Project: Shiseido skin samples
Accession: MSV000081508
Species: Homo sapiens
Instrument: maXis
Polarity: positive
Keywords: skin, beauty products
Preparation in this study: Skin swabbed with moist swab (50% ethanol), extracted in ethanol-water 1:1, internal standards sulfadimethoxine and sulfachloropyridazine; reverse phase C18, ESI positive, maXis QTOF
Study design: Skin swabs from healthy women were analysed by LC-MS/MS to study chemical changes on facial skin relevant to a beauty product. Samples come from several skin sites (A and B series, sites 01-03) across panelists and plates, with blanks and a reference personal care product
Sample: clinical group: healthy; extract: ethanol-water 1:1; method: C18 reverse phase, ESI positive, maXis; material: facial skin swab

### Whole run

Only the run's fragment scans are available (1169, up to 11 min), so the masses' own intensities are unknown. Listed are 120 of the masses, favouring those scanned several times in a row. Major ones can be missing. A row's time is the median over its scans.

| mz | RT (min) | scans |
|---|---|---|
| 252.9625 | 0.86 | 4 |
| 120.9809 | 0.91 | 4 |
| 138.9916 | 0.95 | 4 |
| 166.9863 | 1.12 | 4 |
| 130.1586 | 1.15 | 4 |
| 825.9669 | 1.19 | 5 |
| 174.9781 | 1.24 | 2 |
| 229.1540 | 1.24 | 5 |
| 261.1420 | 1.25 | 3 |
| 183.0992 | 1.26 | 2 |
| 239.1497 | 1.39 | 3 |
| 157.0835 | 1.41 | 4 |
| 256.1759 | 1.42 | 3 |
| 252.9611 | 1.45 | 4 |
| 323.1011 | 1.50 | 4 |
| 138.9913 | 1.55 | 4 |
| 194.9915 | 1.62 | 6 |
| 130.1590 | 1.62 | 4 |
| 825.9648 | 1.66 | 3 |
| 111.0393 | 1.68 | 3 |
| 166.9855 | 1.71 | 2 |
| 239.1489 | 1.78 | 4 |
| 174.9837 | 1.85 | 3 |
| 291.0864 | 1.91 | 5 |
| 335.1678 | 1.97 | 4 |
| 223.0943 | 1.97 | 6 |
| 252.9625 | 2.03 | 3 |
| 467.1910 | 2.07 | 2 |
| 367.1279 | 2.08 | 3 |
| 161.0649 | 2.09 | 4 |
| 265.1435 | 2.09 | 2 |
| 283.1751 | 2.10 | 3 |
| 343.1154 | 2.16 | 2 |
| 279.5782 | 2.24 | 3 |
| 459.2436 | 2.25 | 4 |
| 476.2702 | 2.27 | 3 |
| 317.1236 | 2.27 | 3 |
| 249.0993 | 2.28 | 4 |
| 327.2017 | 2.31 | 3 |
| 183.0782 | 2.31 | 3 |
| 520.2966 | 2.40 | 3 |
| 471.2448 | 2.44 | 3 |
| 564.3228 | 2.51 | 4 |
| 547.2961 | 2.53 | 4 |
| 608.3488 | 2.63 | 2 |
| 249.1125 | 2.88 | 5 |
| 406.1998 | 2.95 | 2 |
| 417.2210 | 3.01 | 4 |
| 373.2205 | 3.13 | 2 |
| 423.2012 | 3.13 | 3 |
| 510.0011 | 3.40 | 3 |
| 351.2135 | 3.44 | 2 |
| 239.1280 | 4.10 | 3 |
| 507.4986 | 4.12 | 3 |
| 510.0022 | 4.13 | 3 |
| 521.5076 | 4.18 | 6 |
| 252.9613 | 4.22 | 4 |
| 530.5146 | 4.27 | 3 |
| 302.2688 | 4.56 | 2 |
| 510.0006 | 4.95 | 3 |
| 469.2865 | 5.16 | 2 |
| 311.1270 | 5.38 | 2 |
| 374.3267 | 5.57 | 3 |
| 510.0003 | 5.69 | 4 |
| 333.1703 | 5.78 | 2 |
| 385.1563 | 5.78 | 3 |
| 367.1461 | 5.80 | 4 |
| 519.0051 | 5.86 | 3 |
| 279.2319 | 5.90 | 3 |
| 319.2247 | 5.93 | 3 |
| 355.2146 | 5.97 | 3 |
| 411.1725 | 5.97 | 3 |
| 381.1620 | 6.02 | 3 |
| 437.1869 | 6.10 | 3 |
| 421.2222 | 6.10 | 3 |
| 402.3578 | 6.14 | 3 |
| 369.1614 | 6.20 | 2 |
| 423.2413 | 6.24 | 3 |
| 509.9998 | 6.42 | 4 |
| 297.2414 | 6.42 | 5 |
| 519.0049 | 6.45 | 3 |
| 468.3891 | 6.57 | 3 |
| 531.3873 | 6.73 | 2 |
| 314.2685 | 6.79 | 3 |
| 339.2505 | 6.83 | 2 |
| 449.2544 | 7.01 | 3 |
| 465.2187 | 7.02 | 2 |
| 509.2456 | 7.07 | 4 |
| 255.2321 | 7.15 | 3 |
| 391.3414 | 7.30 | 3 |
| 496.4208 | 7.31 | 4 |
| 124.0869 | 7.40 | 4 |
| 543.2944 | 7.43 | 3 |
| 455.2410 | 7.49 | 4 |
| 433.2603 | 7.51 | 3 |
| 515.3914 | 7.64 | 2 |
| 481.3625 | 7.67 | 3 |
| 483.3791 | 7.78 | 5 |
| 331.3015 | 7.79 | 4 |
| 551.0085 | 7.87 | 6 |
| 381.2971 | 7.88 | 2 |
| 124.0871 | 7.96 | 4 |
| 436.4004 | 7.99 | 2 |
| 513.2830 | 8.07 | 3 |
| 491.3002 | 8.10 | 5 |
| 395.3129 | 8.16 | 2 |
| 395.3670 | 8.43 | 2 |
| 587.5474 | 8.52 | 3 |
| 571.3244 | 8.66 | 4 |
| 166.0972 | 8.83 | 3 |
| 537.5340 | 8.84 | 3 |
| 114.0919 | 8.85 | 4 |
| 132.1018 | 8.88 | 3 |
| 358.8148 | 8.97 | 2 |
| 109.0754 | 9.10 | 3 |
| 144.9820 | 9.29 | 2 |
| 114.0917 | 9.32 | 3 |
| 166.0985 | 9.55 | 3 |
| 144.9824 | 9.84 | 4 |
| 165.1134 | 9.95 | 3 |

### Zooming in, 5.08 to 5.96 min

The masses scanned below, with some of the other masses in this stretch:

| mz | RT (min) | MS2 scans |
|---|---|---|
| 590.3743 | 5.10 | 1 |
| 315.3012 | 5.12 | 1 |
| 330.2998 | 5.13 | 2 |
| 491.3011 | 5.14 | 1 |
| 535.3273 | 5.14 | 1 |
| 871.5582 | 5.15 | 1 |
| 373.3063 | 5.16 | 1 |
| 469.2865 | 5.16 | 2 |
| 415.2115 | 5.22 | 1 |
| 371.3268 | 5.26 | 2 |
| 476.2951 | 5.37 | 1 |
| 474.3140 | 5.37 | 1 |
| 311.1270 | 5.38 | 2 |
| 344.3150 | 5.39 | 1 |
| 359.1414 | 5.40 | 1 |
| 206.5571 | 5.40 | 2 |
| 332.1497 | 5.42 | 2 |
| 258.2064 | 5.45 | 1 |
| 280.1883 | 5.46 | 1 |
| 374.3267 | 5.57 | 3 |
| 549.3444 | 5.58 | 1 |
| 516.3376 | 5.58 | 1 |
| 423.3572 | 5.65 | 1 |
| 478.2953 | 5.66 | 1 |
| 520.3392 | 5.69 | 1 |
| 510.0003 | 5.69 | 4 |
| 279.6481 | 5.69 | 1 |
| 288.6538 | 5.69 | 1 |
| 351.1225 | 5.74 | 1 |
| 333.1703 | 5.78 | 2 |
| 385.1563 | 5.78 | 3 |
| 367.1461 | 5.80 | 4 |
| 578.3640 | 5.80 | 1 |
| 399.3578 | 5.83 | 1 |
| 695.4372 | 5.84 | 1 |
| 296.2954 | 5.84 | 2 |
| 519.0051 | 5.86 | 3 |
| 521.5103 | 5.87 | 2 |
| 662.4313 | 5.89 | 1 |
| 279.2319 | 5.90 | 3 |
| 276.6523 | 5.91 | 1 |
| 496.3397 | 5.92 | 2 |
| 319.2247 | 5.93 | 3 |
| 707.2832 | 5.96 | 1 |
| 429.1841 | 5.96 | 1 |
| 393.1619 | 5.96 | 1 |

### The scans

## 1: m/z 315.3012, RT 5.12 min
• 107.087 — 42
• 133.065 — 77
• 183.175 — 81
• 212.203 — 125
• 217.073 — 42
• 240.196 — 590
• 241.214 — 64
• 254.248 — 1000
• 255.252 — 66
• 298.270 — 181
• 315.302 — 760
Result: C18H39N2O2+; most likely C18H38N2O2 as [M+H]+. No structure assigned.
Peaks:
  315.302 = C18H39N2O2+ precursor
  254.248 = C16H32NO+ (C2H7NO lost)
  241.214 = C15H29O2+ (C3H10N2 lost)
  212.203 = C13H26NO+
  183.175 = C12H23O+
  107.087 = C8H11+

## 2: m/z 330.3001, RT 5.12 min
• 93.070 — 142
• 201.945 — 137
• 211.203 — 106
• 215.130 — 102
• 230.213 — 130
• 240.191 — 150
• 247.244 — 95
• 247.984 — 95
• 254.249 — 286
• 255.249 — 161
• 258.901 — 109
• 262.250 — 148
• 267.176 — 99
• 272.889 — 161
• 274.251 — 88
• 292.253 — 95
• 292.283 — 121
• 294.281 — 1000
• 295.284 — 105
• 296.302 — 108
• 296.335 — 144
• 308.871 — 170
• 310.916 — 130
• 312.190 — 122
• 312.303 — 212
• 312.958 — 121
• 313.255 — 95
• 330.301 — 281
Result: Best ion formula, uncertain: C19H40NO3+.

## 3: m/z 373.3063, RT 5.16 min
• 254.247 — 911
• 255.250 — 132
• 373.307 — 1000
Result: C20H41N2O4+; most likely C20H40N2O4 as [M+H]+. No structure assigned.
Ranked candidates for C20H40N2O4 [M+H]+:
  CCCCCCCCCCCCCC(=O)NCCN(CCO)CC(=O)O (0.41)
  CCCCCCCCCCCC(=O)N(CC)CCN(CCO)CC(=O)O (0.10)
  CCCCCCCCCCCCCC(=O)NCCN(CC(=O)O)C(C)O (0.08)
  not listed (0.41)
Peaks:
  373.307 = C20H41N2O4+ precursor
  254.247 = C16H32NO+

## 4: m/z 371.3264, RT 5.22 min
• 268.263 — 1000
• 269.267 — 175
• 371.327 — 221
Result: Best ion formula, uncertain: C21H43N2O3+.
Peaks:
  371.327 = C21H43N2O3+ precursor
  268.263 = C17H34NO+

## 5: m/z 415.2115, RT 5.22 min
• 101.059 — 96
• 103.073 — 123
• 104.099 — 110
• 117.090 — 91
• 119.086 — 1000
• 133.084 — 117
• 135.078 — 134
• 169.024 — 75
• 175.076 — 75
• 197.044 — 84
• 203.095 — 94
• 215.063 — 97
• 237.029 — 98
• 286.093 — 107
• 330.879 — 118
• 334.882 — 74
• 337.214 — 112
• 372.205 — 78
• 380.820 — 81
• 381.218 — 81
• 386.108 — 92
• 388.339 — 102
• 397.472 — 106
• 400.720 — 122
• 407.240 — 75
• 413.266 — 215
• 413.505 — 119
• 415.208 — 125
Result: Best ion formula, uncertain: C24H31O6+.

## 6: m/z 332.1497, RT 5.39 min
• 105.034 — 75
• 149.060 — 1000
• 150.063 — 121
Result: Best structure, with high confidence: Diethylene glycol dibenzoate, O=C(OCCOCCOC(=O)c1ccccc1)c1ccccc1 (C18H18O5, [M+NH4]+).
Ranked candidates for C18H18O5 [M+NH4]+:
  Diethylene glycol dibenzoate, O=C(OCCOCCOC(=O)c1ccccc1)c1ccccc1 (0.97)
  not listed (0.03)
Peaks:
  149.060 = C9H9O2+ (*CCOC(=O)c1ccccc1)
  105.034 = C7H5O+ benzoyl

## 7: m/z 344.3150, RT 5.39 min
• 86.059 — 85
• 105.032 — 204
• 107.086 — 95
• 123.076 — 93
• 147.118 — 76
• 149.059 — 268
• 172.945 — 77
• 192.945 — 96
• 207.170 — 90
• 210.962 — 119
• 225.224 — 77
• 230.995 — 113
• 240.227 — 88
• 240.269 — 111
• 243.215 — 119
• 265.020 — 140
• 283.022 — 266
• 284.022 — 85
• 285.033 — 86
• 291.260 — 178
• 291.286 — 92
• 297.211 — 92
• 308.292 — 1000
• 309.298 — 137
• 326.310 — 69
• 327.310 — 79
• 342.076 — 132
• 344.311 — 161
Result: Best ion formula, uncertain: C20H42NO3+.

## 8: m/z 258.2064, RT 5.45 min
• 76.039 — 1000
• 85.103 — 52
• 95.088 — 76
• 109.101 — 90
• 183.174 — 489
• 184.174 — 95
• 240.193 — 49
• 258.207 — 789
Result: Likely N-Lauroylglycine, CCCCCCCCCCCC(=O)NCC(=O)O or a close isomer (C14H27NO3, [M+H]+). Likely class: Carboxylic acids and derivatives.
Peaks:
  258.207 = C14H28NO3+ precursor
  183.174 = C12H23O+ (C2H5NO2 lost)
  109.101 = C8H13+
  76.039 = C2H6NO2+

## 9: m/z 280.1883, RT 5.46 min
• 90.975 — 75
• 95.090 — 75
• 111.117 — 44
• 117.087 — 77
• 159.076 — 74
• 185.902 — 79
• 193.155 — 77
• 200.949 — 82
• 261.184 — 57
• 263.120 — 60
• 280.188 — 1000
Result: Elutes with scan 8, and together they fit one molecule, C14H27NO3, as [M+H]+ there and [M+Na]+ here. So this ion is probably C14H27NNaO3+.

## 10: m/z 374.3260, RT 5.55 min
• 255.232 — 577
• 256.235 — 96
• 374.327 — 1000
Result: Best ion formula, uncertain: C21H44NO4+.
Peaks:
  255.232 = C16H31O2+

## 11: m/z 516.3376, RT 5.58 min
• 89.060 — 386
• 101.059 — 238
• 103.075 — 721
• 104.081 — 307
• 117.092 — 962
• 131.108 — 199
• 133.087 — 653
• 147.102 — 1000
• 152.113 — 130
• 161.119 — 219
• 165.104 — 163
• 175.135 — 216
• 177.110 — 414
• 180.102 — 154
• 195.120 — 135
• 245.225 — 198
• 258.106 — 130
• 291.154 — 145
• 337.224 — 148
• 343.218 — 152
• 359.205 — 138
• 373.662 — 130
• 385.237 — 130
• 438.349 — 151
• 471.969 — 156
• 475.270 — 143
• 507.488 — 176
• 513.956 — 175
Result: Low-mass fragments fit 104.081 C3H10N3O+, 89.060 C4H9O2+. Possible markers: 89.060 (polyethylene glycol unit). Formula candidates: C27H50NO6S+, score 0.15. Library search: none.

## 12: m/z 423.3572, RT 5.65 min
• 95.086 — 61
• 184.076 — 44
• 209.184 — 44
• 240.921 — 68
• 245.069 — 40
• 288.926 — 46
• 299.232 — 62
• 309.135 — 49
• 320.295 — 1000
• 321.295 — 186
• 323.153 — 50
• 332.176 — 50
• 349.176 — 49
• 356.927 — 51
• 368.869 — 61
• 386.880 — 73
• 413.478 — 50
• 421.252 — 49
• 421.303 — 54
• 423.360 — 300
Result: Best ion formula, uncertain: C25H47N2O3+. This scan alone may not settle the call.
Ranked candidates:
  CCCCCCC(O)CC=CCCCCCCCC(=O)NCCC[N+](C)(C)CC(=O)[O-] as [M+H-H2O]+ (0.27)
  CCCCCC=CCC=CCCCCCCCC(=O)NCCC[N+](C)(C)CC(=O)[O-] as [M+H]+ (0.04)
  not listed (0.69)
Peaks:
  423.360 = C25H47N2O3+ precursor
  320.295 = C21H38NO+
  299.232 = C16H31N2O3+
  95.086 = C7H11+

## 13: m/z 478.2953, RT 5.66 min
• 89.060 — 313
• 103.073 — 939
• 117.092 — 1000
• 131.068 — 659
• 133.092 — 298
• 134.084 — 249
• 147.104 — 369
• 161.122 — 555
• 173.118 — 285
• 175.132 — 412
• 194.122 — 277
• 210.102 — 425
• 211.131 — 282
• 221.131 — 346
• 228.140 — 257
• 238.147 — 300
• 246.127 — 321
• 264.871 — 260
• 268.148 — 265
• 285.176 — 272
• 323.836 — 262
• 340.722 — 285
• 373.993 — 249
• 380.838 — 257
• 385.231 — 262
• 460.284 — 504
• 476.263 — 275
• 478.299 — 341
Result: Precursor loses H2O to 460.284. Low-mass fragments fit 89.060 C4H9O2+. Possible markers: 89.060 (polyethylene glycol unit). Formula: undetermined. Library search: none.

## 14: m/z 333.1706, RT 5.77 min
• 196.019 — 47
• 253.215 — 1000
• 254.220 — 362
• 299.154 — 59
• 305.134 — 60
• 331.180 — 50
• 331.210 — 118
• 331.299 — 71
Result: Tentatively C12-ae1s (tentative), CCCCCCCCCCCCOCCOS(=O)(=O)O or a related isomer (C14H30O5S, [M+Na]+). This scan alone may not settle the call.
Peaks:
  253.215 = C14H30NaO2+ (SO3 lost)

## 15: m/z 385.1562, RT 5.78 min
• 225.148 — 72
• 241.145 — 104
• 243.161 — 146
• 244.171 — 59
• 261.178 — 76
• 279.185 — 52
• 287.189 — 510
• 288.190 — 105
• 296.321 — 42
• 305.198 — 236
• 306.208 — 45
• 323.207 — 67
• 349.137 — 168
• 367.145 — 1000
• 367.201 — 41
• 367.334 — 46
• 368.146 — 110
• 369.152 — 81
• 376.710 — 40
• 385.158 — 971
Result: Precursor loses H2O to 367.145, 2 H2O to 349.137, SO3 to 305.198. Formula candidates: C21H25N2O3S+, score 0.10. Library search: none.

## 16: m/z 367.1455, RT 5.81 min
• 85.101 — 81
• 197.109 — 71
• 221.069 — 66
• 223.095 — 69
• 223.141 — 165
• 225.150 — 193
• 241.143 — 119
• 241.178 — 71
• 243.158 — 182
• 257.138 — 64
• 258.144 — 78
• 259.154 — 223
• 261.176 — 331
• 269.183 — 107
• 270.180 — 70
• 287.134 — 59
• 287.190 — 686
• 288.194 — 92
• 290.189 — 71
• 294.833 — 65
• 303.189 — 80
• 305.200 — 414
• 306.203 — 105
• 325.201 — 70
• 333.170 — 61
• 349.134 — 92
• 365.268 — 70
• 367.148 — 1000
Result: Precursor loses H2O to 349.134, SO3 to 287.190. Low-mass fragments fit 85.101 C6H13+. Formula: undetermined. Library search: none.

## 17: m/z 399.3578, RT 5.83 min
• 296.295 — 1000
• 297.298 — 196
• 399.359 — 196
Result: Likely pendecamaine, CCCCCCCCCCCCCCCC(=O)NCCC[N+](C)(C)CC(=O)[O-] or a close isomer (C23H46N2O3, [M+H]+).
Peaks:
  399.359 = C23H47N2O3+ precursor
  296.295 = C19H38NO+

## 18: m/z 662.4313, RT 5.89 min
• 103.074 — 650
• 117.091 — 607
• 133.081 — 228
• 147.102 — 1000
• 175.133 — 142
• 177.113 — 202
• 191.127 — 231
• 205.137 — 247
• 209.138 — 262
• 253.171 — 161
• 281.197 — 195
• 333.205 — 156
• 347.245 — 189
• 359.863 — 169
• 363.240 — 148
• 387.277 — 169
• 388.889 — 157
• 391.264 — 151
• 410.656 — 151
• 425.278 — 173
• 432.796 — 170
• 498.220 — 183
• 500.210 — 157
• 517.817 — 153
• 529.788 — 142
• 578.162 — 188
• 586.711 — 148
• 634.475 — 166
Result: Best ion formula, uncertain: C30H64NO14+. This spectrum alone may not be enough to confirm it.
Ranked candidates for C30H60O14 [M+NH4]+:
  C=CCOCCOCCOCCOCCOCCOCCOCCOCCOCCOCCOCCOCCOCCOC (0.10)
  not listed (0.90)
Peaks:
  425.278 = C20H41O9+
  363.240 = C18H35O7+
  347.245 = C18H35O6+
  333.205 = C20H29O4+
  281.197 = C13H29O6+
  209.138 = C9H21O5+
  191.127 = C9H19O4+
  177.113 = C8H17O4+
  175.133 = C9H19O3+
  147.102 = C7H15O3+
  117.091 = C6H13O2+
  103.074 = C5H11O2+

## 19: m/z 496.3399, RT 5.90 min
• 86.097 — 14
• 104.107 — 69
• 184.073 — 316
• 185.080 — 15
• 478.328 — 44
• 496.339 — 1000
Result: LPC 16:0, C24H50NO7P, [M+H]+; lysophosphatidylcholine by its class-specific fragments.
Peaks:
  496.339 = C24H51NO7P+ precursor
  478.328 = C24H49NO6P+ (H2O lost)
  185.080 = C9H13O4+
  184.073 = C5H15NO4P+
  104.107 = C5H14NO+
  86.097 = C5H12N+

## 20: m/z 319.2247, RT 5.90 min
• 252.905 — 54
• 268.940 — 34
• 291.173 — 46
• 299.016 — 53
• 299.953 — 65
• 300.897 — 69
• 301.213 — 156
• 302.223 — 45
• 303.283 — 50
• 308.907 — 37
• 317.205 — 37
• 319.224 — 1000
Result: Best ion formula, uncertain: C20H31O3+. This scan alone may not settle the call.

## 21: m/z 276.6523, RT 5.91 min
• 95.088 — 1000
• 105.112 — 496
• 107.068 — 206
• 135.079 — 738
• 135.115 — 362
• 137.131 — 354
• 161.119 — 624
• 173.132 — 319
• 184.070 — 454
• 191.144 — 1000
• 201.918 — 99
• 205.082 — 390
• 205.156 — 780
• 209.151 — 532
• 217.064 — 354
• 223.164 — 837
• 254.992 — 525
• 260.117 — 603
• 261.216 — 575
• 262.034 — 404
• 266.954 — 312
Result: Formula: undetermined. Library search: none.

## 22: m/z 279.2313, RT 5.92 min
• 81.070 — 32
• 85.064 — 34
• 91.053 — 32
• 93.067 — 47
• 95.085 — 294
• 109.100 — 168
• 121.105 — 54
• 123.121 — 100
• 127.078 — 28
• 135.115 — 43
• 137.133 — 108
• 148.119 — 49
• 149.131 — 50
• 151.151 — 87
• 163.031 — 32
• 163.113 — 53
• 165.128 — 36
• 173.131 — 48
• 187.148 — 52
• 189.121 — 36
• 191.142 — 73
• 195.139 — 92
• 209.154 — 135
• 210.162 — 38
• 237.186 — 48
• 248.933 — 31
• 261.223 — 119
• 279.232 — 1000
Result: The ion is C18H31O2+.
Peaks:
  279.232 = C18H31O2+ precursor
  261.223 = C18H29O+ (H2O lost)
  237.186 = C15H25O2+ (C3H6 lost)
  209.154 = C13H21O2+ (C5H10 lost)
  195.139 = C12H19O2+ (C6H12 lost)
  191.142 = C13H19O+ (C5H12O lost)
  165.128 = C11H17O+
  163.113 = C11H15O+
  149.131 = C11H17+
  137.133 = C10H17+
  135.115 = C10H15+
  109.100 = C8H13+
  95.085 = C7H11+
  91.053 = C7H7+
  85.064 = C5H9O+
  81.070 = C6H9+

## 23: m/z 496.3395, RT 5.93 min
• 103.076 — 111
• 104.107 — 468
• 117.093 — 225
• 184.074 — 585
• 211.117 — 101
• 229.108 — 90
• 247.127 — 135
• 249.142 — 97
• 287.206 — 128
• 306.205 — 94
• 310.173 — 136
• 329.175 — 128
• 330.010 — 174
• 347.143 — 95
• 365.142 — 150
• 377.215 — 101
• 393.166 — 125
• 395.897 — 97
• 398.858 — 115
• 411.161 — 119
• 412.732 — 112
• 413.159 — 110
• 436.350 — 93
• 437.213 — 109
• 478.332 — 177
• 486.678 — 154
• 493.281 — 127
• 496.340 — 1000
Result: LPC 16:0, C24H50NO7P, [M+H]+; lysophosphatidylcholine by its class-specific fragments.
Peaks:
  496.340 = C24H51NO7P+ precursor
  478.332 = C24H49NO6P+ (H2O lost)
  329.175 = C13H30O7P+
  104.107 = C5H14NO+
  103.076 = C5H11O2+

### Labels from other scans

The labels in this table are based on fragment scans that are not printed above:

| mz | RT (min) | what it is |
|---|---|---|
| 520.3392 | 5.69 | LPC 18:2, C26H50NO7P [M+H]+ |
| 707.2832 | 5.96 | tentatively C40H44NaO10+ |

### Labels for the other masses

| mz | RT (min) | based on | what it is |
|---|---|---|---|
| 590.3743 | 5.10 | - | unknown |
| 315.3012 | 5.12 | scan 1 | probably C18H38N2O2 [M+H]+ |
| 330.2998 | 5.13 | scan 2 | tentatively C19H40NO3+ |
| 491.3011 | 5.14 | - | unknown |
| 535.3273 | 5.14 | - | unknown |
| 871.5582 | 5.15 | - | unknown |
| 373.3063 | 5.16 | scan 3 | probably C20H40N2O4 [M+H]+ |
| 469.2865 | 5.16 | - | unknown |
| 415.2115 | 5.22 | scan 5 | tentatively C24H31O6+ |
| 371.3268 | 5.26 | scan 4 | tentatively C21H43N2O3+ |
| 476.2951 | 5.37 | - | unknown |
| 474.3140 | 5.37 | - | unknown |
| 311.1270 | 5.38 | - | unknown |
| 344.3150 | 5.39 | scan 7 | tentatively C20H42NO3+ |
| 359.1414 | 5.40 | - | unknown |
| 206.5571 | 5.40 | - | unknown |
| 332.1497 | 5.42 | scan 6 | Diethylene glycol dibenzoate, C18H18O5 [M+NH4]+, usually a lab contaminant |
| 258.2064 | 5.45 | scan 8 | likely N-Lauroylglycine or an isomer, C14H27NO3 [M+H]+ |
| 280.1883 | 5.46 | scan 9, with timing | probably [M+Na]+ of the molecule that gives 258.2064 (likely N-Lauroylglycine or an isomer) |
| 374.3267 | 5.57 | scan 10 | tentatively C21H44NO4+ |
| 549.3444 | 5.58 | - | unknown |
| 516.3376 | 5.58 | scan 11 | unknown |
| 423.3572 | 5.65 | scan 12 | tentatively C25H47N2O3+ |
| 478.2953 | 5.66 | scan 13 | unknown |
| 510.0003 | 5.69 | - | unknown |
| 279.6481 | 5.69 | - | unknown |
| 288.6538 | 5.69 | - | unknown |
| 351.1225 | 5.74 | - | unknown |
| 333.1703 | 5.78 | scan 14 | tentatively C12-ae1s (tentative) or an isomer, C14H30O5S [M+Na]+, usually a lab contaminant |
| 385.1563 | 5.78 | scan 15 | unknown |
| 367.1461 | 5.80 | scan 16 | unknown |
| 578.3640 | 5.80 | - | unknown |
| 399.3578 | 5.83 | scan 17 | likely pendecamaine or an isomer, C23H46N2O3 [M+H]+, usually a lab contaminant |
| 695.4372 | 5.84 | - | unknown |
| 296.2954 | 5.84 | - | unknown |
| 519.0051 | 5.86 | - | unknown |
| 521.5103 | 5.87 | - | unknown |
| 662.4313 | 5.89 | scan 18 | tentatively C30H64NO14+ |
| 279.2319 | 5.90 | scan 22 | C18H31O2+ |
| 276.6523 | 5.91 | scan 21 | unknown |
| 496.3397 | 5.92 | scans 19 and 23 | LPC 16:0, C24H50NO7P [M+H]+ |
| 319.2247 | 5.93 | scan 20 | tentatively C20H31O3+ |
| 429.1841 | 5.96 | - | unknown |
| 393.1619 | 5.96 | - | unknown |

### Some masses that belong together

- At 5.45 min, 2 masses probably come from one molecule, likely N-Lauroylglycine or an isomer (C14H27NO3): 258.2064 [M+H]+ and 280.1883 [M+Na]+.